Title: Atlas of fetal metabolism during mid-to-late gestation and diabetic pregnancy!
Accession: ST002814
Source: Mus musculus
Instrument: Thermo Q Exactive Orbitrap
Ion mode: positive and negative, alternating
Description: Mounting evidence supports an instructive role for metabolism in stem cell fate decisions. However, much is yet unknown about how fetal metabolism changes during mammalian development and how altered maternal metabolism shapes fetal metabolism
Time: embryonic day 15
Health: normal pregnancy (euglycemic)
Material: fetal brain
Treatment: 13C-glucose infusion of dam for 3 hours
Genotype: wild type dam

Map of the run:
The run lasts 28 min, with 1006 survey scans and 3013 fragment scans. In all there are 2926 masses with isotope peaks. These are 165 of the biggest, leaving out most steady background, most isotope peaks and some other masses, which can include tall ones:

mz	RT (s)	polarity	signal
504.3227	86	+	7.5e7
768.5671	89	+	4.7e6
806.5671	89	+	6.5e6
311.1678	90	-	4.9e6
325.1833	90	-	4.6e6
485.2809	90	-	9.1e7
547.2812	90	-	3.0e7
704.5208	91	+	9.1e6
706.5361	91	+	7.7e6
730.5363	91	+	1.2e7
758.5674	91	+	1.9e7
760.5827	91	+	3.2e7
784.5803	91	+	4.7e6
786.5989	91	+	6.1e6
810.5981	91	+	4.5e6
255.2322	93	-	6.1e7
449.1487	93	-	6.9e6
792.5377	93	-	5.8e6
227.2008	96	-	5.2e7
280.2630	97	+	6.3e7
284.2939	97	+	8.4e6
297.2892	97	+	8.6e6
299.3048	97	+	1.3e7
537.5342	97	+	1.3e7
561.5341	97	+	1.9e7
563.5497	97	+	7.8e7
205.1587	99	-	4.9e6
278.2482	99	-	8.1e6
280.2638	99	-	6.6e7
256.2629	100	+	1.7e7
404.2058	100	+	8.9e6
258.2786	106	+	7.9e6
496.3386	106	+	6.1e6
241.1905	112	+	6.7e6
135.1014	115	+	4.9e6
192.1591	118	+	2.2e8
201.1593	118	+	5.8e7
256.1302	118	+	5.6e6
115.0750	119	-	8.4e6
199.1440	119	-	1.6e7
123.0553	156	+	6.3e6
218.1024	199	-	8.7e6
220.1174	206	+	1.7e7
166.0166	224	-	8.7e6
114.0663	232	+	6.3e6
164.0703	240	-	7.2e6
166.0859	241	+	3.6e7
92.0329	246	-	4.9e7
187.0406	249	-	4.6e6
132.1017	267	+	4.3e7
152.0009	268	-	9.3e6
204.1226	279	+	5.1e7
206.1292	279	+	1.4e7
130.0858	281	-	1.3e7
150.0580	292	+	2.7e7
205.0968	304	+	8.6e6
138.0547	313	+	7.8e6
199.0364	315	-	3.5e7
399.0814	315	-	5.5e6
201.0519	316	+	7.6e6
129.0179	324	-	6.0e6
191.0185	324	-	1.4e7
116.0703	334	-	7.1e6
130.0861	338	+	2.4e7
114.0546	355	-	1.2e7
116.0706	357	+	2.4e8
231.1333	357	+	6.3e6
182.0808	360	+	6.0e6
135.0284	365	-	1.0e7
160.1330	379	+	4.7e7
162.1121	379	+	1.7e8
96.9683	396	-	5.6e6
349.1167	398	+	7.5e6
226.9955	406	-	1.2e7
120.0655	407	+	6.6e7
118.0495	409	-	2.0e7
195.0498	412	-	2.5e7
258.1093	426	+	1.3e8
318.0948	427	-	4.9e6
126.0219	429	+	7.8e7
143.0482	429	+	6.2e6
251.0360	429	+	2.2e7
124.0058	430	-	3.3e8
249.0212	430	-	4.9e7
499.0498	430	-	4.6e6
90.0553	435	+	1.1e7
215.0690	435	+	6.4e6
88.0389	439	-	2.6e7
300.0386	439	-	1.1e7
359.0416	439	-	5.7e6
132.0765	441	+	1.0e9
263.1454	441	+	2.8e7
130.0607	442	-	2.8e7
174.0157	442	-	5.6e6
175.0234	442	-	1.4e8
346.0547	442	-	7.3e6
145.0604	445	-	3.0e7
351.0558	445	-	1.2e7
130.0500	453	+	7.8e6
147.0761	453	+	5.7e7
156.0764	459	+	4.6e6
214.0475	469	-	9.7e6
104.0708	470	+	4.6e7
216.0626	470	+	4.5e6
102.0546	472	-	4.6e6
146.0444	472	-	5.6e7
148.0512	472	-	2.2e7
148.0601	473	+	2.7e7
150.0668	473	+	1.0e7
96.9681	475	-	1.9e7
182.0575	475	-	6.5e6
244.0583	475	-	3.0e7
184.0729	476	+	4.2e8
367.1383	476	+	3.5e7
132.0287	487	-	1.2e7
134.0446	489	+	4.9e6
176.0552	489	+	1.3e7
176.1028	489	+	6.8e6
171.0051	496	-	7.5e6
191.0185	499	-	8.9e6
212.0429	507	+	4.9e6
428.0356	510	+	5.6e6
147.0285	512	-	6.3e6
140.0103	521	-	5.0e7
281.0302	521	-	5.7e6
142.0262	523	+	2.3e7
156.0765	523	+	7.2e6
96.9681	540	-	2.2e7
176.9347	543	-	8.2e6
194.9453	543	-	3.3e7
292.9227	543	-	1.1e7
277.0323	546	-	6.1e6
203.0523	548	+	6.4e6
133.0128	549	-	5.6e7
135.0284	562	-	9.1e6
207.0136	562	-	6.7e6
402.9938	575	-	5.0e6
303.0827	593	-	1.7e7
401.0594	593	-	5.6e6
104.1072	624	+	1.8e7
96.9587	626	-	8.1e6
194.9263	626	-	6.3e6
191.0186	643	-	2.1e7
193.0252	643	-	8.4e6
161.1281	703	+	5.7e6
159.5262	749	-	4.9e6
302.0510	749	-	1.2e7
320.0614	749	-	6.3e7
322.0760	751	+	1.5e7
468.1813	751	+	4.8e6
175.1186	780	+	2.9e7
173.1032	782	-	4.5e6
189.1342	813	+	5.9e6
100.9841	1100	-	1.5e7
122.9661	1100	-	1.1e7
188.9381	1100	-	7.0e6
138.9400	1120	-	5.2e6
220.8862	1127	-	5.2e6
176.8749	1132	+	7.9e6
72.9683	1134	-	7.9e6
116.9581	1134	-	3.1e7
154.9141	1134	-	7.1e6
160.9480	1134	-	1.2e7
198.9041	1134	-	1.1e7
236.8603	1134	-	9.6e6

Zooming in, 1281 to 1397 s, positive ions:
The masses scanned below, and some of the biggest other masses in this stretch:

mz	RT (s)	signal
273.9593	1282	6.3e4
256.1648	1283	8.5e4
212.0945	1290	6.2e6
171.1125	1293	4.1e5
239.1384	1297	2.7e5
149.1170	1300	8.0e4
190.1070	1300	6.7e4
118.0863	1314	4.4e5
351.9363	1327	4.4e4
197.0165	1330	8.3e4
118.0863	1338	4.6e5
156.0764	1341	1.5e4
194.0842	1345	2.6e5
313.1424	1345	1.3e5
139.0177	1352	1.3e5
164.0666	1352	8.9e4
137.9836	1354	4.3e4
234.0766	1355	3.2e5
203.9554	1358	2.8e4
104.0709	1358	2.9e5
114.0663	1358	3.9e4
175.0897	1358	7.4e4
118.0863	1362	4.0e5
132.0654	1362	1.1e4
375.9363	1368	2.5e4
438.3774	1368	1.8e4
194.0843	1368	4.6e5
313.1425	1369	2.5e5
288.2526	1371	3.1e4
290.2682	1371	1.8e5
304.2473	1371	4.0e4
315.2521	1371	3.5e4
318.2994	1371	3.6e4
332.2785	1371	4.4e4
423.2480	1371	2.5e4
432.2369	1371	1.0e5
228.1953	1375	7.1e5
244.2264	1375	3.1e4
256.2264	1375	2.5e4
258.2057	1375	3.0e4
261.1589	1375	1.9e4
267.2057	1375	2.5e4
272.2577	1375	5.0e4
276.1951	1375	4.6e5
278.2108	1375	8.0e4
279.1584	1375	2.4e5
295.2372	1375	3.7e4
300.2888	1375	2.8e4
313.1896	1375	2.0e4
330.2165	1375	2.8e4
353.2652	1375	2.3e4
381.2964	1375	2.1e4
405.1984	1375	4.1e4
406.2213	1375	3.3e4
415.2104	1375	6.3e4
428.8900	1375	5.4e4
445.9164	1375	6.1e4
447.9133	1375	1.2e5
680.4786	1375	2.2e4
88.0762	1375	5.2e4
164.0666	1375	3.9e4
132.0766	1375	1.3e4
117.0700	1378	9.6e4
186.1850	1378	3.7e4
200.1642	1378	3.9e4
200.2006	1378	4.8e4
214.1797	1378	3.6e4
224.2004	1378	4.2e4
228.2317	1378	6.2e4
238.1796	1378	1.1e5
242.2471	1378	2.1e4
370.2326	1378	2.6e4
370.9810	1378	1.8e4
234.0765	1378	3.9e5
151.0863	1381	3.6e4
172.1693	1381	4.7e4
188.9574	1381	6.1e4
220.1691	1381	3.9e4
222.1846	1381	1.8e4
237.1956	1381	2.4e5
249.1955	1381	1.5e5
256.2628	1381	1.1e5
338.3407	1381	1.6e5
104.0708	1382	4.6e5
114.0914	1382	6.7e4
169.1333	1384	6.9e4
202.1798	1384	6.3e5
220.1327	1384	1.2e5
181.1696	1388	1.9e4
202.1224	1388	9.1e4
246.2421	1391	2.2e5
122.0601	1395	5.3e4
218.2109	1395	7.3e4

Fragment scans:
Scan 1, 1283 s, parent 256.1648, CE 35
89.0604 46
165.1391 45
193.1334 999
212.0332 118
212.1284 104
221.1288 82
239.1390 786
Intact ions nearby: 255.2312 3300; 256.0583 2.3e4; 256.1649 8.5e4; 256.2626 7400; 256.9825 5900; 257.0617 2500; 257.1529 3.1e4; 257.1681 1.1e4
Likely formula C12H18N2O3 ([M+NH4]+, ion C12H22N3O3+).
Peaks:
m/z 165.1391 C10H17N2+ (C2H5NO3 lost)
m/z 193.1334 C11H17N2O+ (CH5NO2 lost)
m/z 212.1284 C11H18NO3+ (CH4N2 lost)
m/z 221.1288 C12H17N2O2+ (H2O + NH3 lost)
m/z 239.1390 C12H19N2O3+ (NH3 lost)

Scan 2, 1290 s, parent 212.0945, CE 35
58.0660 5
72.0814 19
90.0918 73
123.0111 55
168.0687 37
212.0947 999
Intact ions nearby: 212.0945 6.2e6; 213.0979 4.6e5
Composition C7H18NO4S+; not identified further.
Peaks:
m/z 58.0660 C3H8N+
m/z 72.0814 C4H10N+
m/z 90.0918 C4H12NO+
m/z 123.0111 C3H7O3S+ (C4H11NO lost)
m/z 168.0687 C5H14NO3S+ (C2H4O lost)
m/z 212.0947 precursor

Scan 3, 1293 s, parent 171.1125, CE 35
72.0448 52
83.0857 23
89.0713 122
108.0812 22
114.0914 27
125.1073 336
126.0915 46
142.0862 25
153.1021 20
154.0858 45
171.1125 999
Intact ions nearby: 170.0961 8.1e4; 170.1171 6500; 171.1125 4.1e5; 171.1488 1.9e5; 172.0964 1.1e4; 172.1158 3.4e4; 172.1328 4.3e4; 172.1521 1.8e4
Composition C8H15N2O2+; not identified further.
Peaks:
m/z 72.0448 C3H6NO+ (C5H9NO lost)
m/z 83.0857 C6H11+ (C2H4N2O2 lost)
m/z 89.0713 C3H9N2O+ (C5H6O lost)
m/z 108.0812 C7H10N+ (CH5NO2 lost)
m/z 114.0914 C6H12NO+ (C2H3NO lost)
m/z 125.1073 C7H13N2+ (CH2O2 lost)
m/z 126.0915 C7H12NO+ (CH3NO lost)
m/z 142.0862 C7H12NO2+ (CH3N lost)
m/z 153.1021 C8H13N2O+ (H2O lost)
m/z 154.0858 C8H12NO2+ (NH3 lost)
m/z 171.1125 precursor
Chance of each structure for C8H14N2O2 [M+H]+:
1,5-diazecane-2,6-dione, O=C1CCCCNC(=O)CCN1: 10%
none of these: 90%

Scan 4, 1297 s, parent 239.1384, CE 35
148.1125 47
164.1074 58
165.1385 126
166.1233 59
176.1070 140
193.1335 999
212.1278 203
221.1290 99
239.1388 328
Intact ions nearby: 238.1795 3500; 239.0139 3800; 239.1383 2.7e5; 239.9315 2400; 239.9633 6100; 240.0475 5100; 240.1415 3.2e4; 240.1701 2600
Composition C12H19N2O3+; not identified further. Class: Carboxylic acids and derivatives.
Peaks:
m/z 148.1125 C10H14N+ (C2H5NO3 lost)
m/z 164.1074 C10H14NO+ (C2H5NO2 lost)
m/z 165.1385 C10H17N2+ (C2H2O3 lost)
m/z 166.1233 C10H16NO+ (C2H3NO2 lost)
m/z 176.1070 C11H14NO+ (CH5NO2 lost)
m/z 193.1335 C11H17N2O+ (CH2O2 lost)
m/z 212.1278 C11H18NO3+ (HCN lost)
m/z 221.1290 C12H17N2O2+ (H2O lost)
m/z 239.1388 precursor
Chance of each structure for C12H18N2O3 [M+H]+:
O=C(O)C1C2CNCC(C2)C2CCCC(=O)N21: 4%
2-amino-6-(2-formyl-5-methylpyrrol-1-yl)hexanoic acid, Cc1ccc(C=O)n1CCCCC(N)C(=O)O (in silico): 4%
O=C(O)C1CC2(CN1)CC1(CCCC1)NC2=O: 3%
none of these: 89%

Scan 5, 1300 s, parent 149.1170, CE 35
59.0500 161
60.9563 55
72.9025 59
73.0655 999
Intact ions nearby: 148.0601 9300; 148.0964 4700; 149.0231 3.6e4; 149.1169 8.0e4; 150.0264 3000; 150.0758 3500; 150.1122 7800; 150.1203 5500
Composition C7H17O3+; not identified further.
Peaks:
m/z 59.0500 C3H7O+ (C4H10O2 lost)
m/z 73.0655 C4H9O+ (C3H8O2 lost)
Chance of each structure for C7H16O3 [M+H]+:
1-(1-methoxypropan-2-yloxy)propan-2-ol, COCC(C)OCC(C)O: 22%
none of these: 78%

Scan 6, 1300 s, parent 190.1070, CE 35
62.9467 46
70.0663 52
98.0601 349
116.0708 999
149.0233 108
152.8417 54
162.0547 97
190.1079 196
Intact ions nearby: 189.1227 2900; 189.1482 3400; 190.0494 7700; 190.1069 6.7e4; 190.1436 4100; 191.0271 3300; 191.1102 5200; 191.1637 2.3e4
Composition C8H16NO4+; not identified further.
Peaks:
m/z 98.0601 C5H8NO+ (C3H8O3 lost)
m/z 116.0708 C5H10NO2+ (C3H6O2 lost)
m/z 190.1079 precursor

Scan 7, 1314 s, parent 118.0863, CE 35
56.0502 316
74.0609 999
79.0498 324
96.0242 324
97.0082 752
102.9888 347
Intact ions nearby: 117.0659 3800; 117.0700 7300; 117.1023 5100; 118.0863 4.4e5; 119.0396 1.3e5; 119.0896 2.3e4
Ion formula probably C5H12NO2+. This scan alone may not settle the call. Much of the strong signal is not assigned to this ion.

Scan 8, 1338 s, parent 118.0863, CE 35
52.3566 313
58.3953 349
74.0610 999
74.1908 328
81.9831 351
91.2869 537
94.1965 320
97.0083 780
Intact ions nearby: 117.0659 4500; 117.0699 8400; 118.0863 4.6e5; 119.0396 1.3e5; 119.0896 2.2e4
Composition C5H12NO2+; not identified further. This scan alone may not settle the call. Much of the strong signal is not assigned to this ion.

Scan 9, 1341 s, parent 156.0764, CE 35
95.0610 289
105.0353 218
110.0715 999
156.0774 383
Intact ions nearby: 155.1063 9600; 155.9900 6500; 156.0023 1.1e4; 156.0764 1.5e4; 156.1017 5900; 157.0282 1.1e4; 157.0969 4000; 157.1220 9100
Likely formula C6H9N3O2 ([M+H]+, ion C6H10N3O2+). The spectrum may be mixed.
Peaks:
m/z 95.0610 C5H7N2+ (CH3NO2 lost)
m/z 110.0715 C5H8N3+ (CH2O2 lost)
m/z 156.0774 precursor
Chance of each structure for C6H9N3O2 [M+H]+:
histidine, NC(Cc1c[nH]cn1)C(=O)O: 35%
3-Imidazolyl-alanine, NC(Cc1ncc[nH]1)C(=O)O: 10%
1-(2-aminoethyl)imidazole-2-carboxylic acid, NCCn1ccnc1C(=O)O: 6%
Cc1ncc(N)n1CC(=O)O (in silico): 3%
none of these: 46%

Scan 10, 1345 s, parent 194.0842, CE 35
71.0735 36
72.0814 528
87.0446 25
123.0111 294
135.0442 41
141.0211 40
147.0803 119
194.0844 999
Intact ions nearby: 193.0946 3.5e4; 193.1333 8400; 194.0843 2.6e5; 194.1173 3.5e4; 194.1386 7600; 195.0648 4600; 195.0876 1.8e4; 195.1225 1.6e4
Ion formula probably C7H16NO3S+.
Peaks:
m/z 72.0814 C4H10N+
m/z 87.0446 C4H7O2+
m/z 123.0111 C3H7O3S+ (C4H9N lost)
m/z 194.0844 precursor

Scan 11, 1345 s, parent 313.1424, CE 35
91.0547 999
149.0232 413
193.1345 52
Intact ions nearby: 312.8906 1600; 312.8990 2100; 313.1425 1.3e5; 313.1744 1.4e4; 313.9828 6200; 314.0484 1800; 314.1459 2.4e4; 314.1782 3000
Likely Benzyl butyl phthalate, CCCCOC(=O)c1ccccc1C(=O)OCc1ccccc1 or a close isomer (C19H20O4, [M+H]+). Class: Benzene and substituted derivatives.
Peaks:
m/z 91.0547 C7H7+
m/z 149.0232 C8H5O3+

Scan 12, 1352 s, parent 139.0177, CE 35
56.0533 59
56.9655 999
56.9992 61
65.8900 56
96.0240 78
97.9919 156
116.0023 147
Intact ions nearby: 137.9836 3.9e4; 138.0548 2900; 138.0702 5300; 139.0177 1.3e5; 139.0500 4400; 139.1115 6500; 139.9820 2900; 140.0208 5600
Reads as calcium adduct ion (CaC4H7N2O+). This scan alone may not settle the call.

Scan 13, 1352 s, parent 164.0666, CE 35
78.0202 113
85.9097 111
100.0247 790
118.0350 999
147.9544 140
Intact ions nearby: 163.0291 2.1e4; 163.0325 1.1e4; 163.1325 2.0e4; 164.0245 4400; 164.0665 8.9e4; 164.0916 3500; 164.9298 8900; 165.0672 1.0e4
Reads as magnesium adduct ion (MgC6H10N3O+). This scan alone may not settle the call.

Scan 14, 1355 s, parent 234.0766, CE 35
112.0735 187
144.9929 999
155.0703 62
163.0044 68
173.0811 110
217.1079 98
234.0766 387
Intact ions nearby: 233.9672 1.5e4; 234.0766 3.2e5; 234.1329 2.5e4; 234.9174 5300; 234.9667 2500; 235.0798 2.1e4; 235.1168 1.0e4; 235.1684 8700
Tentatively C[N+](C)(CCO)CCCS(=O)(=O)[O-] (C7H17NO4S, [M+Na]+).
Peaks:
m/z 112.0735 C4H11NNaO+
m/z 144.9929 C3H6NaO3S+ (C4H11NO lost)
m/z 163.0044 C3H8NaO4S+ (C4H9N lost)
m/z 234.0766 precursor
Chance of each structure for C7H17NO4S [M+Na]+:
C[N+](C)(CCO)CCCS(=O)(=O)[O-]: 59%
none of these: 41%

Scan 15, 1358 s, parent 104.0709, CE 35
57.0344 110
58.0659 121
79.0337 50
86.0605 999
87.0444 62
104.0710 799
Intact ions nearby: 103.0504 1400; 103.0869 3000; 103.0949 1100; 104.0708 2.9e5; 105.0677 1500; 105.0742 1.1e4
Tentatively 3-aminoisobutanoic acid, CC(CN)C(=O)O (C4H9NO2, [M+H]+).
Peaks:
m/z 57.0344 C3H5O+ (CH5NO lost)
m/z 58.0659 C3H8N+ (CH2O2 lost)
m/z 86.0605 C4H8NO+ (H2O lost)
m/z 87.0444 C4H7O2+ (NH3 lost)
m/z 104.0710 precursor
Chance of each structure for C4H9NO2 [M+H]+:
3-aminoisobutanoic acid, CC(CN)C(=O)O: 62%
none of these: 38%

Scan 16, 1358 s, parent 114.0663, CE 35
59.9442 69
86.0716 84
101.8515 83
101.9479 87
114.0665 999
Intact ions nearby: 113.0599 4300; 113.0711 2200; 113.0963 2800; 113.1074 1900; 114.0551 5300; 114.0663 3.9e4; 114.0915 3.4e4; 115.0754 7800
Ion formula probably C4H8N3O+. This scan alone may not settle the call. The spectrum may be mixed.

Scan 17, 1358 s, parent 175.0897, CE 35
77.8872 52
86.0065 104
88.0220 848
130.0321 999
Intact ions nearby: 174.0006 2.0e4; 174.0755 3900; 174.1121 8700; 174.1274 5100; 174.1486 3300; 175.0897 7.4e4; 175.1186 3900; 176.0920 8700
Tentatively N,N-dimethylmorpholine-4-carbothioamide, CN(C)C(=S)N1CCOCC1 (C7H14N2OS, [M+H]+).
Peaks:
m/z 86.0065 C3H4NS+ (C4H11NO lost)
m/z 88.0220 C3H6NS+ (C4H9NO lost)
m/z 130.0321 C5H8NOS+ (C2H7N lost)
Chance of each structure for C7H14N2OS [M+H]+:
N,N-dimethylmorpholine-4-carbothioamide, CN(C)C(=S)N1CCOCC1: 59%
none of these: 41%

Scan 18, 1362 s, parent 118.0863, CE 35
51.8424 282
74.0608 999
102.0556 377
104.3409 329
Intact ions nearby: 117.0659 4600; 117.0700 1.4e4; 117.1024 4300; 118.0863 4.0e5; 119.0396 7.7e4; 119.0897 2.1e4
Composition C5H12NO2+; not identified further.
Peaks:
m/z 74.0608 C3H8NO+ (C2H4O lost)
m/z 102.0556 C4H8NO2+ (CH4 lost)

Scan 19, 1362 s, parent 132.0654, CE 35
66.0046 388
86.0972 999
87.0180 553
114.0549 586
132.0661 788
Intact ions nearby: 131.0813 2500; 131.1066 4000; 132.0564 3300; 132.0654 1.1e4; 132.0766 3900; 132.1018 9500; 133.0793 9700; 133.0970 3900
Ion formula probably C5H10NO3+. Much of the strong signal is not assigned to this ion. The spectrum may be mixed.

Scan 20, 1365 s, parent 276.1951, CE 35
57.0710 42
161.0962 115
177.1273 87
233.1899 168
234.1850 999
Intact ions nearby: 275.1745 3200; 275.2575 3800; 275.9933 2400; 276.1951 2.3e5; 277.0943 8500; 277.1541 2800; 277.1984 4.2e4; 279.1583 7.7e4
Composition C17H26NO2+; not identified further.
Peaks:
m/z 161.0962 C11H13O+
m/z 177.1273 C12H17O+ (C5H9NO lost)
m/z 233.1899 C16H25O+ (HNCO lost)
m/z 234.1850 C15H24NO+ (C2H2O lost)

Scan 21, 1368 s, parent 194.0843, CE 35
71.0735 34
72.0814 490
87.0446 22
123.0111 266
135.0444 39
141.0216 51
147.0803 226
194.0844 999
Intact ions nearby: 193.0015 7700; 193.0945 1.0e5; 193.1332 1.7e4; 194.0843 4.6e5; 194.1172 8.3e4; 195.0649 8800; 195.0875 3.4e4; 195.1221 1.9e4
Ion formula probably C7H16NO3S+.
Peaks:
m/z 72.0814 C4H10N+
m/z 87.0446 C4H7O2+
m/z 123.0111 C3H7O3S+ (C4H9N lost)
m/z 194.0844 precursor

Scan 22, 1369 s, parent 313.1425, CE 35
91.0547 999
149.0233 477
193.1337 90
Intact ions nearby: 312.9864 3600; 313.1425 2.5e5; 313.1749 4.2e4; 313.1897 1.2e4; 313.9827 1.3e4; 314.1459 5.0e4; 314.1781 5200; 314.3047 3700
Likely Benzyl butyl phthalate, CCCCOC(=O)c1ccccc1C(=O)OCc1ccccc1 or a close isomer (C19H20O4, [M+H]+).
Peaks:
m/z 91.0547 C7H7+
m/z 149.0233 C8H5O3+

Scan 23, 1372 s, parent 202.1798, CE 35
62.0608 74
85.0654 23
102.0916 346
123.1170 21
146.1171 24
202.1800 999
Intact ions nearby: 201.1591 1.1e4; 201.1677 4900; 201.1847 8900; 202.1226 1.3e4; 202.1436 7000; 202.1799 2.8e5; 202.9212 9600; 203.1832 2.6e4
[M+H]+, C11H23NO2, CC1(C)CC(O)CC(C)(C)N1CCO, 4-Hydroxy-1-(2-hydroxyethyl)-2,2,6,6-tetramethylpiperidine [level 2].
Peaks:
m/z 62.0608 C2H8NO+
m/z 85.0654 C5H9O+
m/z 102.0916 C5H12NO+
m/z 123.1170 C9H15+
m/z 146.1171 C7H16NO2+ (C4H8 lost)
m/z 202.1800 precursor

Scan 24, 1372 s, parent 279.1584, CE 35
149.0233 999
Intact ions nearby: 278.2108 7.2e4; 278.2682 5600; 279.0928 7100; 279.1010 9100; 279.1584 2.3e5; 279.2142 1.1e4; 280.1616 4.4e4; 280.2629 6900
Tentatively MEHP, CCCCC(CC)COC(=O)c1ccccc1C(=O)O (C16H22O4, [M+H]+).
Peaks:
m/z 149.0233 C8H5O3+
Chance of each structure for C16H22O4 [M+H]+:
MEHP, CCCCC(CC)COC(=O)c1ccccc1C(=O)O: 65%
Octyl hydrogen phthalate, CCCCCCCCOC(=O)c1ccccc1C(=O)O: 4%
none of these: 31%

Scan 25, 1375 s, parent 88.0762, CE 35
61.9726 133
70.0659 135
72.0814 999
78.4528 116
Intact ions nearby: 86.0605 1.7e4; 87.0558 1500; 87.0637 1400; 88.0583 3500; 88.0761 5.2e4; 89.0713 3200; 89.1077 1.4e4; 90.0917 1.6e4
Ion formula probably C4H10NO+.

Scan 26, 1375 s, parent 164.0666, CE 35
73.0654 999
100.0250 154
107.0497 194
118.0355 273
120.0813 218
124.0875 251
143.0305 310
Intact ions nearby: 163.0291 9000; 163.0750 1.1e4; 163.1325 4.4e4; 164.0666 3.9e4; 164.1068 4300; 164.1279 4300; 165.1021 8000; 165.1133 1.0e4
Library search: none. No confident formula.

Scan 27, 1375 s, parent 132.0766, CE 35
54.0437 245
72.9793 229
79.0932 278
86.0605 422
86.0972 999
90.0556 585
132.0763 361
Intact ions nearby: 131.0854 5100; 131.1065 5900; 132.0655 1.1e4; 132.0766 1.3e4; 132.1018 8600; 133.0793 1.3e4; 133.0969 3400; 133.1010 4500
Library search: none. No confident formula. Small ions: 90.0556 C3H8NO2+, 86.0605 C4H8NO+. The spectrum may be mixed.

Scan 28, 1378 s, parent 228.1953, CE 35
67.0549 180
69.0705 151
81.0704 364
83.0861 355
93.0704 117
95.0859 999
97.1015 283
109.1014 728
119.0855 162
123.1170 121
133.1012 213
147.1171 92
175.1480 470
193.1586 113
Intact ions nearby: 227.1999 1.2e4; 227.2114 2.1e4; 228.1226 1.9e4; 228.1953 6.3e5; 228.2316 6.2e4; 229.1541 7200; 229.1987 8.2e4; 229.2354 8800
Composition C13H26NO2+; not identified further. Class: Fatty Acyls.
Peaks:
m/z 67.0549 C5H7+
m/z 69.0705 C5H9+
m/z 81.0704 C6H9+
m/z 83.0861 C6H11+
m/z 93.0704 C7H9+
m/z 95.0859 C7H11+
m/z 97.1015 C7H13+
m/z 109.1014 C8H13+
m/z 119.0855 C9H11+
m/z 123.1170 C9H15+
m/z 133.1012 C10H13+
m/z 147.1171 C11H15+
m/z 175.1480 C13H19+ (2 H2O + NH3 lost)
m/z 193.1586 C13H21O+ (H2O + NH3 lost)

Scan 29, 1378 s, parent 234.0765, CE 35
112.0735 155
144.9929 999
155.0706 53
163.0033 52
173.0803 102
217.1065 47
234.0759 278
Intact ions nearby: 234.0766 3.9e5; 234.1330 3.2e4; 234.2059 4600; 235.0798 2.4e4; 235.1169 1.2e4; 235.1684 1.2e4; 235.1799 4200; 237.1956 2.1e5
Tentatively C[N+](C)(CCO)CCCS(=O)(=O)[O-] (C7H17NO4S, [M+Na]+). Class: Organic sulfonic acids and derivatives.
Peaks:
m/z 112.0735 C4H11NNaO+
m/z 144.9929 C3H6NaO3S+ (C4H11NO lost)
m/z 163.0033 C3H8NaO4S+ (C4H9N lost)
m/z 234.0759 precursor
Chance of each structure for C7H17NO4S [M+Na]+:
C[N+](C)(CCO)CCCS(=O)(=O)[O-]: 59%
none of these: 41%

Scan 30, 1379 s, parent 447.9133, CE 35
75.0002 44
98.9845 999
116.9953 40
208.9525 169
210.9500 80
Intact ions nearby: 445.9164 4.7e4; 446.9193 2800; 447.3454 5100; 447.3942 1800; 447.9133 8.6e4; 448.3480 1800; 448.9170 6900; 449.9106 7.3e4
Likely inorganic or metal-containing ion.

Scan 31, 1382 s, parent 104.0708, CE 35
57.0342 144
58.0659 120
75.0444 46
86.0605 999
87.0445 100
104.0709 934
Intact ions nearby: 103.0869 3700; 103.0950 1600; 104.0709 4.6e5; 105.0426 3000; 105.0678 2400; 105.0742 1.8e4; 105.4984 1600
Tentatively 3-aminoisobutanoic acid, CC(CN)C(=O)O (C4H9NO2, [M+H]+).
Peaks:
m/z 57.0342 C3H5O+ (CH5NO lost)
m/z 58.0659 C3H8N+ (CH2O2 lost)
m/z 75.0444 C3H7O2+ (CH3N lost)
m/z 86.0605 C4H8NO+ (H2O lost)
m/z 87.0445 C4H7O2+ (NH3 lost)
m/z 104.0709 precursor
Chance of each structure for C4H9NO2 [M+H]+:
3-aminoisobutanoic acid, CC(CN)C(=O)O: 62%
none of these: 38%

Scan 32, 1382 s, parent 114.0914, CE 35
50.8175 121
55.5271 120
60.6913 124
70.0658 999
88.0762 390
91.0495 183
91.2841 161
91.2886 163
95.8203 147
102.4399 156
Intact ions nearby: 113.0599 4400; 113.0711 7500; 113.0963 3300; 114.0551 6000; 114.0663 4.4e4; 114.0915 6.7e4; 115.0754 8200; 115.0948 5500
Composition C6H12NO+; not identified further.
Peaks:
m/z 70.0658 C4H8N+ (C2H4O lost)
m/z 88.0762 C4H10NO+ (C2H2 lost)
Chance of each structure for C6H11NO [M+H]+:
2,4,5-trimethyl-2,5-dihydro-1,3-oxazole, CC1=NC(C)OC1C: 26%
none of these: 74%

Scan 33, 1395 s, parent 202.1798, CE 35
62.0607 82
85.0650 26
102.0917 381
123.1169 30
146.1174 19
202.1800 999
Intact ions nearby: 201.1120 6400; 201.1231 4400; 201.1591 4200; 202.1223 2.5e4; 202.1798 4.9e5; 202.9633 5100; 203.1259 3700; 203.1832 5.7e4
Likely 4-Hydroxy-1-(2-hydroxyethyl)-2,2,6,6-tetramethylpiperidine, CC1(C)CC(O)CC(C)(C)N1CCO (C11H23NO2, [M+H]+). Class: Piperidines.
Peaks:
m/z 62.0607 C2H8NO+
m/z 85.0650 C5H9O+
m/z 102.0917 C5H12NO+
m/z 123.1169 C9H15+
m/z 146.1174 C7H16NO2+ (C4H8 lost)
m/z 202.1800 precursor
Chance of each structure for C11H23NO2 [M+H]+:
4-Hydroxy-1-(2-hydroxyethyl)-2,2,6,6-tetramethylpiperidine, CC1(C)CC(O)CC(C)(C)N1CCO: 78%
1-(2-hydroxyethyl)-2,2,5,6-tetramethylpiperidin-4-ol, CC1C(O)CC(C)(C)N(CCO)C1C: 4%
1-(2-hydroxyethyl)-2,2,5,5-tetramethylpiperidin-4-ol, CC1(C)CN(CCO)C(C)(C)CC1O: 4%
none of these: 14%

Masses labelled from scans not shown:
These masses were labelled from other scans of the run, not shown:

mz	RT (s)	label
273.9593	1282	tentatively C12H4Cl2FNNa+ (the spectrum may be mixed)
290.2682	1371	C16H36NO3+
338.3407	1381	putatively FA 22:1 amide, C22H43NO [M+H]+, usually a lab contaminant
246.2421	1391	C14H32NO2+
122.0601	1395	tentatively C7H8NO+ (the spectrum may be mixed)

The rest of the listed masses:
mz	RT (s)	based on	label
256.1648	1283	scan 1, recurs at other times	probably C12H18N2O3 [M+NH4]+ (perhaps background, or a peak's tail)
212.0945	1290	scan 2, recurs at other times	C7H18NO4S+ (perhaps background, or a peak's tail)
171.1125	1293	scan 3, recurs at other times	C8H15N2O2+ (perhaps background, or a peak's tail)
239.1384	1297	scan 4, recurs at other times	C12H19N2O3+ (perhaps background, or a peak's tail)
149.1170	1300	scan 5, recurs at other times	C7H17O3+ (perhaps background, or a peak's tail)
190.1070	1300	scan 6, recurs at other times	C8H16NO4+ (perhaps background, or a peak's tail)
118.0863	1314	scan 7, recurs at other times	tentatively C5H12NO2+ (the spectrum may be mixed) (perhaps background, or a peak's tail)
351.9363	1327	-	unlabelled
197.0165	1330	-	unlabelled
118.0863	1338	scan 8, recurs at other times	probably C5H12NO2+ (the spectrum may be mixed) (perhaps background, or a peak's tail)
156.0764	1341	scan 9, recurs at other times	probably C6H9N3O2 [M+H]+ (the spectrum may be mixed) (perhaps background, or a peak's tail)
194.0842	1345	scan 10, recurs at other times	tentatively C7H16NO3S+ (perhaps background, or a peak's tail)
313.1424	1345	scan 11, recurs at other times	likely Benzyl butyl phthalate or an isomer, C19H20O4 [M+H]+, usually a lab contaminant (perhaps background, or a peak's tail)
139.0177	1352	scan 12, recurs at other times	probably a calcium adduct ion (perhaps background, or a peak's tail)
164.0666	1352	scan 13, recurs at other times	probably a magnesium adduct ion (perhaps background, or a peak's tail)
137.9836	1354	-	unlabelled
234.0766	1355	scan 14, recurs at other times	tentatively C[N+](C)(CCO)CCCS(=O)(=O)[O-], C7H17NO4S [M+Na]+, usually a lab contaminant (perhaps background, or a peak's tail)
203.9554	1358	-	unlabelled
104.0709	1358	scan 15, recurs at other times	tentatively 3-aminoisobutanoic acid, C4H9NO2 [M+H]+ (perhaps background, or a peak's tail)
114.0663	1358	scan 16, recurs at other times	tentatively C4H8N3O+ (the spectrum may be mixed) (perhaps background, or a peak's tail)
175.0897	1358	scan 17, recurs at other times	tentatively N,N-dimethylmorpholine-4-carbothioamide, C7H14N2OS [M+H]+ (perhaps background, or a peak's tail)
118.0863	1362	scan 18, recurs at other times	C5H12NO2+ (perhaps background, or a peak's tail)
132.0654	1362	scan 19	tentatively C5H10NO3+ (the spectrum may be mixed)
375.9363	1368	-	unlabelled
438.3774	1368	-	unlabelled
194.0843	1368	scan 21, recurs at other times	tentatively C7H16NO3S+ (perhaps background, or a peak's tail)
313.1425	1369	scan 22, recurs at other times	likely Benzyl butyl phthalate or an isomer, C19H20O4 [M+H]+, usually a lab contaminant (perhaps background, or a peak's tail)
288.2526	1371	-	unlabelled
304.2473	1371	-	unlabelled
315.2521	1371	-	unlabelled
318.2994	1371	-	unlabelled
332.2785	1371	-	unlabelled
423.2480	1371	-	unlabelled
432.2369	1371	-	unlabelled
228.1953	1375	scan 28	C13H26NO2+
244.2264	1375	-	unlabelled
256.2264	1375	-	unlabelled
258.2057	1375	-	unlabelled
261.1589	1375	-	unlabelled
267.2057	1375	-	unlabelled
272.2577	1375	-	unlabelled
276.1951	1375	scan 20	C17H26NO2+
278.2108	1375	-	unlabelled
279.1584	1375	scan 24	tentatively MEHP, C16H22O4 [M+H]+, usually a lab contaminant
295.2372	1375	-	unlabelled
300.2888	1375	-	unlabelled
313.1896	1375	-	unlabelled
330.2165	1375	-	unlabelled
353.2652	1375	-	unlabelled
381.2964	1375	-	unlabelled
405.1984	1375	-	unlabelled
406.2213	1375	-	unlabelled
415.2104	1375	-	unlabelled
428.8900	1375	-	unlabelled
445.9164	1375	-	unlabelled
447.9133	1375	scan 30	probably an inorganic or metal-containing ion
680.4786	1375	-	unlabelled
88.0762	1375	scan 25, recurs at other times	tentatively C4H10NO+ (perhaps background, or a peak's tail)
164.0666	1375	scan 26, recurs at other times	unlabelled (perhaps background, or a peak's tail)
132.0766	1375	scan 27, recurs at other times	unlabelled (perhaps background, or a peak's tail)
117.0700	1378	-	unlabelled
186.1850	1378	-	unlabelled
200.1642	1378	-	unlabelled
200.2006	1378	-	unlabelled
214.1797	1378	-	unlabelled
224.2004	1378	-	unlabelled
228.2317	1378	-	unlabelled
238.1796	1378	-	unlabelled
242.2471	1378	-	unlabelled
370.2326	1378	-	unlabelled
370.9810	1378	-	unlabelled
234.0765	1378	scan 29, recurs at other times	tentatively C[N+](C)(CCO)CCCS(=O)(=O)[O-], C7H17NO4S [M+Na]+, usually a lab contaminant (perhaps background, or a peak's tail)
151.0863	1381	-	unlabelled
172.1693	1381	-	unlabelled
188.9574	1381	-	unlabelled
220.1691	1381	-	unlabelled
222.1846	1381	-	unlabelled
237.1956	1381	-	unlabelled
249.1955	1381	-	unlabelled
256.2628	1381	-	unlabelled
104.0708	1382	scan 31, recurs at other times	tentatively 3-aminoisobutanoic acid, C4H9NO2 [M+H]+ (perhaps background, or a peak's tail)
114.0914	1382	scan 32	C6H12NO+
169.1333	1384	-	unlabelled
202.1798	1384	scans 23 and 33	putatively 4-Hydroxy-1-(2-hydroxyethyl)-2,2,6,6-tetramethylpiperidine, C11H23NO2 [M+H]+, usually a lab contaminant
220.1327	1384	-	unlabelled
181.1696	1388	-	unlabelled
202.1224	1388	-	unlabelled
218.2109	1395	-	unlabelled